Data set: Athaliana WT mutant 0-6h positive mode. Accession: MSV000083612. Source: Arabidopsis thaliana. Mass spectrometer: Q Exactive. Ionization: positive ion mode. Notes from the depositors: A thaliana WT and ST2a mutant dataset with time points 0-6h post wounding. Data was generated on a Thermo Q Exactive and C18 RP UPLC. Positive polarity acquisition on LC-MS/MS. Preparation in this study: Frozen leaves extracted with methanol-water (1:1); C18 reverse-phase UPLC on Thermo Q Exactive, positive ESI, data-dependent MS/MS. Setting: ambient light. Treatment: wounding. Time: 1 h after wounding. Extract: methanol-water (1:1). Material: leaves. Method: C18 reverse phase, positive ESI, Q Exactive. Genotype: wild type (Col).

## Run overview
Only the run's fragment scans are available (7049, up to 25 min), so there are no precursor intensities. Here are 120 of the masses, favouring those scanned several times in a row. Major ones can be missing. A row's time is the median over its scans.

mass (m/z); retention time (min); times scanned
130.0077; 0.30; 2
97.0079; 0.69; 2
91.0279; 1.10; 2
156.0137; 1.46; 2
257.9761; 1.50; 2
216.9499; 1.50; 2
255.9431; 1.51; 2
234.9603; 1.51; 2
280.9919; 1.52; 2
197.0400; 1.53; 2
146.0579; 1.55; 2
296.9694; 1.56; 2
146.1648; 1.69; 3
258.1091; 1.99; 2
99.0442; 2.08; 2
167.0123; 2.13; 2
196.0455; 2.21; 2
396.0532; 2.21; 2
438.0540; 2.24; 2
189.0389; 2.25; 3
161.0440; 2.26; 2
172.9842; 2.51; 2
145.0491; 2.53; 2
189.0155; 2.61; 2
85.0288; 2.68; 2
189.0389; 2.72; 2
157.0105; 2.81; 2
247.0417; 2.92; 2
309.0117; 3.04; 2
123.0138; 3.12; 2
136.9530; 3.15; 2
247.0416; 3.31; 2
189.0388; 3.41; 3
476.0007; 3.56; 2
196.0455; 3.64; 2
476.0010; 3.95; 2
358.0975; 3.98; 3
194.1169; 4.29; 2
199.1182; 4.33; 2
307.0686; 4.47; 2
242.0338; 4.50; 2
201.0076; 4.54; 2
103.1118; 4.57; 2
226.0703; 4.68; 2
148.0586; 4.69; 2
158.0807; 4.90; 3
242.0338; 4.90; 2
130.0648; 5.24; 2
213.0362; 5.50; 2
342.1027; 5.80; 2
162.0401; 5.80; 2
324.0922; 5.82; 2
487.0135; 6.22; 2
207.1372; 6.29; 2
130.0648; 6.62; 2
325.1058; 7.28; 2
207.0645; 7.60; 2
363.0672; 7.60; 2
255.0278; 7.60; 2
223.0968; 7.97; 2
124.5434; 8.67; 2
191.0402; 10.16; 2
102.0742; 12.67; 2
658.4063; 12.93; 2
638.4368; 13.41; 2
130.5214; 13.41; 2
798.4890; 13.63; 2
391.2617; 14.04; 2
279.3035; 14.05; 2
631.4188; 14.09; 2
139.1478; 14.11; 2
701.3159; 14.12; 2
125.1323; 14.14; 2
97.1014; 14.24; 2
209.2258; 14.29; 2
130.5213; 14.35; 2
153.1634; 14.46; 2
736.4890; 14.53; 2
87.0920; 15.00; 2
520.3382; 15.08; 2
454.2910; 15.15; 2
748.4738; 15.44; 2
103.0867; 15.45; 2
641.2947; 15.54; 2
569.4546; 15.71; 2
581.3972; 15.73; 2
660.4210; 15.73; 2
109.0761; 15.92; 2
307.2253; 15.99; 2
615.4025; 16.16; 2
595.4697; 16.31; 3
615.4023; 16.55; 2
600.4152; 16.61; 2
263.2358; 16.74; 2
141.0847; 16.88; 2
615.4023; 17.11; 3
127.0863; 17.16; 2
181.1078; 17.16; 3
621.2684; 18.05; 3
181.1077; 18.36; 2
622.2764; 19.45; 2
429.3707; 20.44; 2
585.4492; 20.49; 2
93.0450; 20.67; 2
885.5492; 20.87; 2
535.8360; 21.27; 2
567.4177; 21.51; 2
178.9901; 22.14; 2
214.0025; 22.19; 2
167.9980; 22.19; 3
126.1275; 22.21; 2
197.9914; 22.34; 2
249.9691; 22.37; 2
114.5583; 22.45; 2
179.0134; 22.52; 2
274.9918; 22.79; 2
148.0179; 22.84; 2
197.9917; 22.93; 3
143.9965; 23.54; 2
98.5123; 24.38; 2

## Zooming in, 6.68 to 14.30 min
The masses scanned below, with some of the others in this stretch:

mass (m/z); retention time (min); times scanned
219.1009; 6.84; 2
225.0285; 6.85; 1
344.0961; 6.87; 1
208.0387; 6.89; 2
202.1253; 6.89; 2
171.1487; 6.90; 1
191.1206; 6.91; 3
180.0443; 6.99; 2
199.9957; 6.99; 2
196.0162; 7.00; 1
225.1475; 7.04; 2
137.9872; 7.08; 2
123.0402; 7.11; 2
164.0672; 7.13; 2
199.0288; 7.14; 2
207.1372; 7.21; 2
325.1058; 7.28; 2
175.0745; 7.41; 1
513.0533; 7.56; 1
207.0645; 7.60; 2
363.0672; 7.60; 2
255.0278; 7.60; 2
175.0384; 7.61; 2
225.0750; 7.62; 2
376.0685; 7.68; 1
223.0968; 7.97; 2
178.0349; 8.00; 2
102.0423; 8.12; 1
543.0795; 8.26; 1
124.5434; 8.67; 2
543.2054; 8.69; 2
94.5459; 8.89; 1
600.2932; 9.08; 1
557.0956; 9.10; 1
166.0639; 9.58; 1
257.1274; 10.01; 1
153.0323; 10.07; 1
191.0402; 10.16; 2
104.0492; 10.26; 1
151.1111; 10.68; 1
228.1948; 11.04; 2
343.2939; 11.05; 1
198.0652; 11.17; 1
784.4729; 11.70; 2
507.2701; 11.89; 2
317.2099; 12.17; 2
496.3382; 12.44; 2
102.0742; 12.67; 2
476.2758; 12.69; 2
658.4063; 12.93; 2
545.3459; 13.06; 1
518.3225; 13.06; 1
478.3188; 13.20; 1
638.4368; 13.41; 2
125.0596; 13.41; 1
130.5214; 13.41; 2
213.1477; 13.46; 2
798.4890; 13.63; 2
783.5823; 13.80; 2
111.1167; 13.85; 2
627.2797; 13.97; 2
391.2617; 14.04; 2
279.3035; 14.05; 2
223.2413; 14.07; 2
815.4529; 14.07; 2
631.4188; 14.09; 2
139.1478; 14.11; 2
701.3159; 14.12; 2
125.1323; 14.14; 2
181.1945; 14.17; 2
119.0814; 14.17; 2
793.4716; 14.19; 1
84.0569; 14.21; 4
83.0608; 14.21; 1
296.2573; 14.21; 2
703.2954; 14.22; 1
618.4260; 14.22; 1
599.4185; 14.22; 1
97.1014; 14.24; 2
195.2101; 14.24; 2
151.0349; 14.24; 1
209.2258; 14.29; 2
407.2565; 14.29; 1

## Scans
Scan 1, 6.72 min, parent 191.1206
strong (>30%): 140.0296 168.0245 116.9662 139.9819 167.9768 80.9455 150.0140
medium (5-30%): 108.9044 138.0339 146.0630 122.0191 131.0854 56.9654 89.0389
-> Neutral losses: C2H7N to 146.0630. No confident formula. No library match.

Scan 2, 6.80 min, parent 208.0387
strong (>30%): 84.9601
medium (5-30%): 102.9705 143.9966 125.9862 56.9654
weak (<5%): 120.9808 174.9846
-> Likely inorganic or metal-containing ion. Estimated probability 0.80.

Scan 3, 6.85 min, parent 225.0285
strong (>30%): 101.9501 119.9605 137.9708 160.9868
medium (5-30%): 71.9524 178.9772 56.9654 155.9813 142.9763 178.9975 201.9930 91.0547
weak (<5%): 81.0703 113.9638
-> Likely inorganic or metal-containing ion. Estimated probability 0.80.

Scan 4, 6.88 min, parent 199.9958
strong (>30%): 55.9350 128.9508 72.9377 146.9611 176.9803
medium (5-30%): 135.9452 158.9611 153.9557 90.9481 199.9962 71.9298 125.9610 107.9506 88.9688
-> Likely inorganic or metal-containing ion. Estimated probability 0.80.

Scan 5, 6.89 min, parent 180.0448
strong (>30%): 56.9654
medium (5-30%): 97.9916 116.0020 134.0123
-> Probably not a sample metabolite as such: calcium adduct ion, CaC6H10N3O+. Estimated probability 0.90.

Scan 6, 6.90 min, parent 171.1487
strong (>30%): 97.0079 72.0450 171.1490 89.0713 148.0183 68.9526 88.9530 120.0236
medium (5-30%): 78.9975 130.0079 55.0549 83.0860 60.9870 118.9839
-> Composition C9H19N2O+; not identified further. Much of the strong signal is not assigned to this ion.

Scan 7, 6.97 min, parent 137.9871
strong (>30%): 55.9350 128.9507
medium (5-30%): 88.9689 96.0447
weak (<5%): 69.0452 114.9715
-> Likely inorganic or metal-containing ion. Estimated probability 0.80.

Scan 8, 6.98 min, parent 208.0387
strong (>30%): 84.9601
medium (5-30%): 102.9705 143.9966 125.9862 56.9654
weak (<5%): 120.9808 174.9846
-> Likely inorganic or metal-containing ion. Estimated probability 0.80.

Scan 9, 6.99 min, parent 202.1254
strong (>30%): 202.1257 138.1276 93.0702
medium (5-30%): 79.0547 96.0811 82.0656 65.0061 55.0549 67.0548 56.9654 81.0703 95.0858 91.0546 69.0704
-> [M+H]+ of C10H19NOS; best candidate, uncertain: 9-methanesulfinylnonanenitrile, C[S+]([O-])CCCCCCCCC#N. Estimated probability 0.66. Class: Sulfoxides.
Peaks: 202.1257 = C10H20NOS+ (precursor); 138.1276 = C9H16N+ loss of CH4OS; 96.0811 = C6H10N+ loss of C4H10OS; 95.0858 = C7H11+ loss of C3H9NOS; 93.0702 = C7H9+; 91.0546 = C7H7+; 82.0656 = C5H8N+ loss of C5H12OS; 81.0703 = C6H9+ loss of C4H11NOS; 79.0547 = C6H7+; 69.0704 = C5H9+ loss of C5H11NOS; 67.0548 = C5H7+ loss of C5H13NOS; 65.0061 = CH5OS+ loss of C9H15N; 55.0549 = C4H7+ loss of C6H13NOS
Candidates for C10H19NOS [M+H]+, with the chance of each: 9-methanesulfinylnonanenitrile, C[S+]([O-])CCCCCCCCC#N: 0.66; other: 0.34

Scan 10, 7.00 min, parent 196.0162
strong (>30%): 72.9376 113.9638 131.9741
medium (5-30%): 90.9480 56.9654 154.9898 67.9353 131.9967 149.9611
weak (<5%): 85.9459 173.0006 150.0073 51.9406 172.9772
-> Likely inorganic or metal-containing ion. Estimated probability 0.80.

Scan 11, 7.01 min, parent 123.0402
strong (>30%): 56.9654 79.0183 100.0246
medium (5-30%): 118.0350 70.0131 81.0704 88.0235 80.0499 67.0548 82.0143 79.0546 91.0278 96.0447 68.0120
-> By mass alone: 67.0548 C5H7+. No confident formula. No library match.

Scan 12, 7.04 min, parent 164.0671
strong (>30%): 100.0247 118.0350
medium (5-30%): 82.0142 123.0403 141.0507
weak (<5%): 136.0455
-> Probably not a sample metabolite as such: magnesium adduct ion, MgC6H10N3O+. Estimated probability 0.56.

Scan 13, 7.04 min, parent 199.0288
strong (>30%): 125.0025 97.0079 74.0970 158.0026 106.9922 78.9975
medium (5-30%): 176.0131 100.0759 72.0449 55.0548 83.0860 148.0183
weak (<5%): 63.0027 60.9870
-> By mass alone: 72.0449 C3H6NO+, 55.0548 C4H7+. No confident formula. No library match.

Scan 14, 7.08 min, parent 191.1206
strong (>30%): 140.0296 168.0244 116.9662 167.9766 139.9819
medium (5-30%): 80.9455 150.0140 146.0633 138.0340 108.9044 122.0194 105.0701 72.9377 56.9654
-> Neutral losses: C2H7N to 146.0633. No confident formula. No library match.

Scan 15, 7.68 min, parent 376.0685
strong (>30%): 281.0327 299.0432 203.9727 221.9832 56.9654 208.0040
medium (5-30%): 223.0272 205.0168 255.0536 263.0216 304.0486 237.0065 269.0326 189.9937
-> Likely metal adduct ion. Estimated probability 0.68.

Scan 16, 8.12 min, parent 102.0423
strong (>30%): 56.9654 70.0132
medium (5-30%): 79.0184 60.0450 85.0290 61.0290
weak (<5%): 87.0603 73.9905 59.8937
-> By mass alone: 61.0290 C2H5O2+, 60.0450 C2H6NO+. No confident formula. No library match.

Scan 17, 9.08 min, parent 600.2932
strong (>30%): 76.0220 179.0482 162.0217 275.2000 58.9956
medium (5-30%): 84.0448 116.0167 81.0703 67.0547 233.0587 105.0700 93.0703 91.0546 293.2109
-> Best ion formula, uncertain: C28H46N3O9S+. Estimated probability 0.86. Class: Carboxylic acids and derivatives.
Peaks: 293.2109 = C18H29O3+; 162.0217 = C5H8NO3S+; 116.0167 = C4H6NOS+; 105.0700 = C8H9+; 93.0703 = C7H9+; 91.0546 = C7H7+; 84.0448 = C4H6NO+; 81.0703 = C6H9+; 76.0220 = C2H6NS+; 67.0547 = C5H7+; 58.9956 = C2H3S+

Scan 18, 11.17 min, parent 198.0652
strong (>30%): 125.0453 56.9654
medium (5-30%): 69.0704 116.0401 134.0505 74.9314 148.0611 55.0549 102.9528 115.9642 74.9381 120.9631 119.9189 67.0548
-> Neutral losses: CH2O2 + H2O to 134.0505. By mass alone: 67.0548 C5H7+, 55.0549 C4H7+. No confident formula. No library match.

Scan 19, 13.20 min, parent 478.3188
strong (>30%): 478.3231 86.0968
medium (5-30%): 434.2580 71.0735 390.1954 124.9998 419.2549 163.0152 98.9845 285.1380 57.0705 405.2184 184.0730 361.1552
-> [M+H]+ of C33H39N3; a weak lead is CCN=C1C=CC(=C(c2ccc(N(CC)CC)cc2)c2ccc(N(CC)CC)cc2)c2ccccc21 or something close to it. Estimated probability 0.50.
Peaks: 478.3231 = C33H40N3+ (precursor); 285.1380 = C20H17N2+ loss of C13H23N; 86.0968 = C5H12N+; 57.0705 = C4H9+
Candidates for C33H39N3 [M+H]+, with the chance of each: CCN=C1C=CC(=C(c2ccc(N(CC)CC)cc2)c2ccc(N(CC)CC)cc2)c2ccccc21: 0.39; other: 0.61

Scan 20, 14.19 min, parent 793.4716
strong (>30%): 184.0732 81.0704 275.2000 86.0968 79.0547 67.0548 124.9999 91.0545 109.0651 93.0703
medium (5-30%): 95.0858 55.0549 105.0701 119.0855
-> By mass alone: 119.0855 C9H11+, 109.0651 C7H9O+, 105.0701 C8H9+, 95.0858 C7H11+, 93.0703 C7H9+, 91.0545 C7H7+, 86.0968 C5H12N+, 81.0704 C6H9+, 79.0547 C6H7+, 67.0548 C5H7+, 55.0549 C4H7+. Commonly read as 91.0545 (benzyl or tropylium), though other structures fit. No confident formula. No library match.

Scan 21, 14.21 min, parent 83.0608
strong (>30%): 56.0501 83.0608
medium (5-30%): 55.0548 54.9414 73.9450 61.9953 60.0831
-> Neutral losses: HCN to 56.0501. By mass alone: 56.0501 C3H6N+, 55.0548 C4H7+. No confident formula. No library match.

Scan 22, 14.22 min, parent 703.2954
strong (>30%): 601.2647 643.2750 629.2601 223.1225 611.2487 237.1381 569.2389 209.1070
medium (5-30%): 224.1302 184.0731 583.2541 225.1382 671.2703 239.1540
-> Best ion formula, uncertain: C37H43N4O10+. Estimated probability 0.51.
Peaks: 671.2703 = C36H39N4O9+ loss of CH4O; 643.2750 = C35H39N4O8+ loss of C2H4O2; 629.2601 = C34H37N4O8+ loss of C3H6O2; 239.1540 = C16H19N2+; 237.1381 = C16H17N2+; 225.1382 = C15H17N2+; 223.1225 = C15H15N2+; 209.1070 = C14H13N2+

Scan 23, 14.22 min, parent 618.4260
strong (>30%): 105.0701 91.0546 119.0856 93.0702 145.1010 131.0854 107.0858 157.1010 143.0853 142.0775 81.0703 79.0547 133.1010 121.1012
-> By mass alone: 157.1010 C12H13+, 145.1010 C11H13+, 143.0853 C11H11+, 133.1010 C10H13+, 131.0854 C10H11+, 121.1012 C9H13+, 119.0856 C9H11+, 107.0858 C8H11+, 105.0701 C8H9+, 93.0702 C7H9+, 91.0546 C7H7+, 81.0703 C6H9+, 79.0547 C6H7+. Commonly read as 91.0546 (benzyl or tropylium), though other structures fit. Tentative formulas, best first: C36H61NO5P+ 0.23. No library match.

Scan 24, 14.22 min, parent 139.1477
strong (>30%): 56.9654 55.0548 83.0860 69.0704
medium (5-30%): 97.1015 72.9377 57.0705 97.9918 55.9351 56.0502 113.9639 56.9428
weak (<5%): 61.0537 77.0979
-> Composition C10H19+; not identified further. Estimated probability 1.00.
Peaks: 97.1015 = C7H13+ loss of C3H6; 83.0860 = C6H11+ loss of C4H8; 69.0704 = C5H9+ loss of C5H10; 57.0705 = C4H9+ loss of C6H10; 55.0548 = C4H7+ loss of C6H12

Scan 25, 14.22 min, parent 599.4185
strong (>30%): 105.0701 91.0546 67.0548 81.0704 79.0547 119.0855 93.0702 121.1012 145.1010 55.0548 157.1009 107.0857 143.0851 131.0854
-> By mass alone: 157.1009 C12H13+, 145.1010 C11H13+, 131.0854 C10H11+, 121.1012 C9H13+, 119.0855 C9H11+, 107.0857 C8H11+, 105.0701 C8H9+, 93.0702 C7H9+, 91.0546 C7H7+, 81.0704 C6H9+, 79.0547 C6H7+, 67.0548 C5H7+, 55.0548 C4H7+. Commonly read as 91.0546 (benzyl or tropylium), though other structures fit. Tentative formulas, best first: C39H55N2O3+ 0.33. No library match.

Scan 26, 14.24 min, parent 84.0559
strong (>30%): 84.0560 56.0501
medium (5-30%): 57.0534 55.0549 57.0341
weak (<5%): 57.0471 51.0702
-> By mass alone: 57.0341 C3H5O+, 56.0501 C3H6N+, 55.0549 C4H7+. No confident formula. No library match.

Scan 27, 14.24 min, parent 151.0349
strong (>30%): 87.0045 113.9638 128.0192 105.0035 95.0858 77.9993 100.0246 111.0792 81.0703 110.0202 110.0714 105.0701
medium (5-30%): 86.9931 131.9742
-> No confident formula. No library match.

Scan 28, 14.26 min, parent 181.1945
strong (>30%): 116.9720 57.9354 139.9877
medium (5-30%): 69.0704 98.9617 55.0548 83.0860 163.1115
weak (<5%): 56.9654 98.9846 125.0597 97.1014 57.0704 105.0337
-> By mass alone: 83.0860 C6H11+, 69.0704 C5H9+, 55.0548 C4H7+. No confident formula. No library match.

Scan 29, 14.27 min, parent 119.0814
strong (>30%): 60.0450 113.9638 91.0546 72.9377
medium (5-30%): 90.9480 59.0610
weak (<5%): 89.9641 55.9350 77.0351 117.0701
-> Best ion formula, uncertain: C4H11N2O2+. Much of the strong signal is not assigned to this ion.

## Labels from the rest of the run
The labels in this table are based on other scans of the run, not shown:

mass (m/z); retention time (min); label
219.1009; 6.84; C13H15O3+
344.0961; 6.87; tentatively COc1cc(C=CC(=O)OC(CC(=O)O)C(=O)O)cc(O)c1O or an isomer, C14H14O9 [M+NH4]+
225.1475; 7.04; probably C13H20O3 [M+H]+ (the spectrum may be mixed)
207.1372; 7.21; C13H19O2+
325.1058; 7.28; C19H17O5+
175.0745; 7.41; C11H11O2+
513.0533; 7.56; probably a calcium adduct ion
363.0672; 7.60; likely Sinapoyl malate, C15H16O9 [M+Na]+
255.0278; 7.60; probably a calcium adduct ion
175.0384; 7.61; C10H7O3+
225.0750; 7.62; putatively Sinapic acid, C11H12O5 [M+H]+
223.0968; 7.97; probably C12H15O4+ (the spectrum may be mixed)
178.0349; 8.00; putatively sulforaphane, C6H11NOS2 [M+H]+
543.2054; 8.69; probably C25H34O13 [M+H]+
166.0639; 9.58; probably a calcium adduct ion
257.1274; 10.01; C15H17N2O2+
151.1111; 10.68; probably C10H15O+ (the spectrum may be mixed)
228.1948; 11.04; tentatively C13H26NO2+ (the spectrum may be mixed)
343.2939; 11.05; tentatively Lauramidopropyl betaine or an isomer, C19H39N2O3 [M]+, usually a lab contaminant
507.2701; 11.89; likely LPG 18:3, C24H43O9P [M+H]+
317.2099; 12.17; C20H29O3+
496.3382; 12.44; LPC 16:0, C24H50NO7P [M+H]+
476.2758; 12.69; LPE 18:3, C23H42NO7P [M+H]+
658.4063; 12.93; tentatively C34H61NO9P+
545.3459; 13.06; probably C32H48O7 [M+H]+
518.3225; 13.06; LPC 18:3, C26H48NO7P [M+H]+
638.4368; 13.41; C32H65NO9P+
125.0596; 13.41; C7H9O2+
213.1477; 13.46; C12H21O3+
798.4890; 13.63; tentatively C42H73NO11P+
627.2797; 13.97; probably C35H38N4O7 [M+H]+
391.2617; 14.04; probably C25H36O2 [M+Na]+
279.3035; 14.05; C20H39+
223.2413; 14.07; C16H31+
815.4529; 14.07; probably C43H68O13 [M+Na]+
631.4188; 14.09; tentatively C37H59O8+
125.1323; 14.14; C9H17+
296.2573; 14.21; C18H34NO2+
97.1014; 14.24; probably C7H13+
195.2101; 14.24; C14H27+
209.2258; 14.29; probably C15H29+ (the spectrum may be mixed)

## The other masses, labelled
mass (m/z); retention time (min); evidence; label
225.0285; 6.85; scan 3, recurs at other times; probably an inorganic or metal-containing ion (perhaps background, or a peak's tail)
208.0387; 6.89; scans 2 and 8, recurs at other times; probably an inorganic or metal-containing ion (perhaps background, or a peak's tail)
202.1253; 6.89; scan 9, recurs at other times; tentatively 9-methanesulfinylnonanenitrile, C10H19NOS [M+H]+ (perhaps background, or a peak's tail)
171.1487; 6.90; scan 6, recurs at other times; probably C9H19N2O+ (the spectrum may be mixed) (perhaps background, or a peak's tail)
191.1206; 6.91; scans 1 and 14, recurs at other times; unknown (perhaps background, or a peak's tail)
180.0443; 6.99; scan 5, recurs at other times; probably a calcium adduct ion (perhaps background, or a peak's tail)
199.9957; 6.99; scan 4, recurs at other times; probably an inorganic or metal-containing ion (perhaps background, or a peak's tail)
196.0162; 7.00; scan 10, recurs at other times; probably an inorganic or metal-containing ion (perhaps background, or a peak's tail)
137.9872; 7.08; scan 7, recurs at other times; probably an inorganic or metal-containing ion (perhaps background, or a peak's tail)
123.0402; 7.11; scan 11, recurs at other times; unknown (perhaps background, or a peak's tail)
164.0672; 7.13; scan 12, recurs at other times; probably a magnesium adduct ion (perhaps background, or a peak's tail)
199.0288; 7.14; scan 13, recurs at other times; unknown (perhaps background, or a peak's tail)
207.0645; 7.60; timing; probably [M+H-H2O]+ of the molecule that gives 225.0750 (putatively Sinapic acid)
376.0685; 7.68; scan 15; probably a metal adduct ion
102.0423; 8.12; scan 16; unknown
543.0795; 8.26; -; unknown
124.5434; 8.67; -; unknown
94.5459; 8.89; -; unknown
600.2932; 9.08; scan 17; tentatively C28H46N3O9S+
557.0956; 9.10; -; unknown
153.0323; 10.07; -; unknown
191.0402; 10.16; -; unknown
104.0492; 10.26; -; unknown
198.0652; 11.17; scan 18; unknown
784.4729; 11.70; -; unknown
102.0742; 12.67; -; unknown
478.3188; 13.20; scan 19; tentatively CCN=C1C=CC(=C(c2ccc(N(CC)CC)cc2)c2ccc(N(CC)CC)cc2)c2ccccc21 or an isomer, C33H39N3 [M+H]+, usually a lab contaminant
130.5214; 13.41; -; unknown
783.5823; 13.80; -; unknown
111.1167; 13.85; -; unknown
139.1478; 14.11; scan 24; C10H19+
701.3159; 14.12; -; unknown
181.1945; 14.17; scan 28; unknown
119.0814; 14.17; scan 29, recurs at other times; tentatively C4H11N2O2+ (the spectrum may be mixed) (perhaps background, or a peak's tail)
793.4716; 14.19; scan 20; unknown
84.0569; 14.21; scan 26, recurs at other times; unknown (perhaps background, or a peak's tail)
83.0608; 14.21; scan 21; unknown
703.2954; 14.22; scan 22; tentatively C37H43N4O10+
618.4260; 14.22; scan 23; unknown
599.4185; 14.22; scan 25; unknown
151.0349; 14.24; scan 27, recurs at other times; unknown (perhaps background, or a peak's tail)
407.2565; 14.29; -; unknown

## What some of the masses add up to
- At 7.62 min, 2 masses probably come from one molecule, putatively Sinapic acid (C11H12O5): 225.0750 [M+H]+ and 207.0645 [M+H-H2O]+.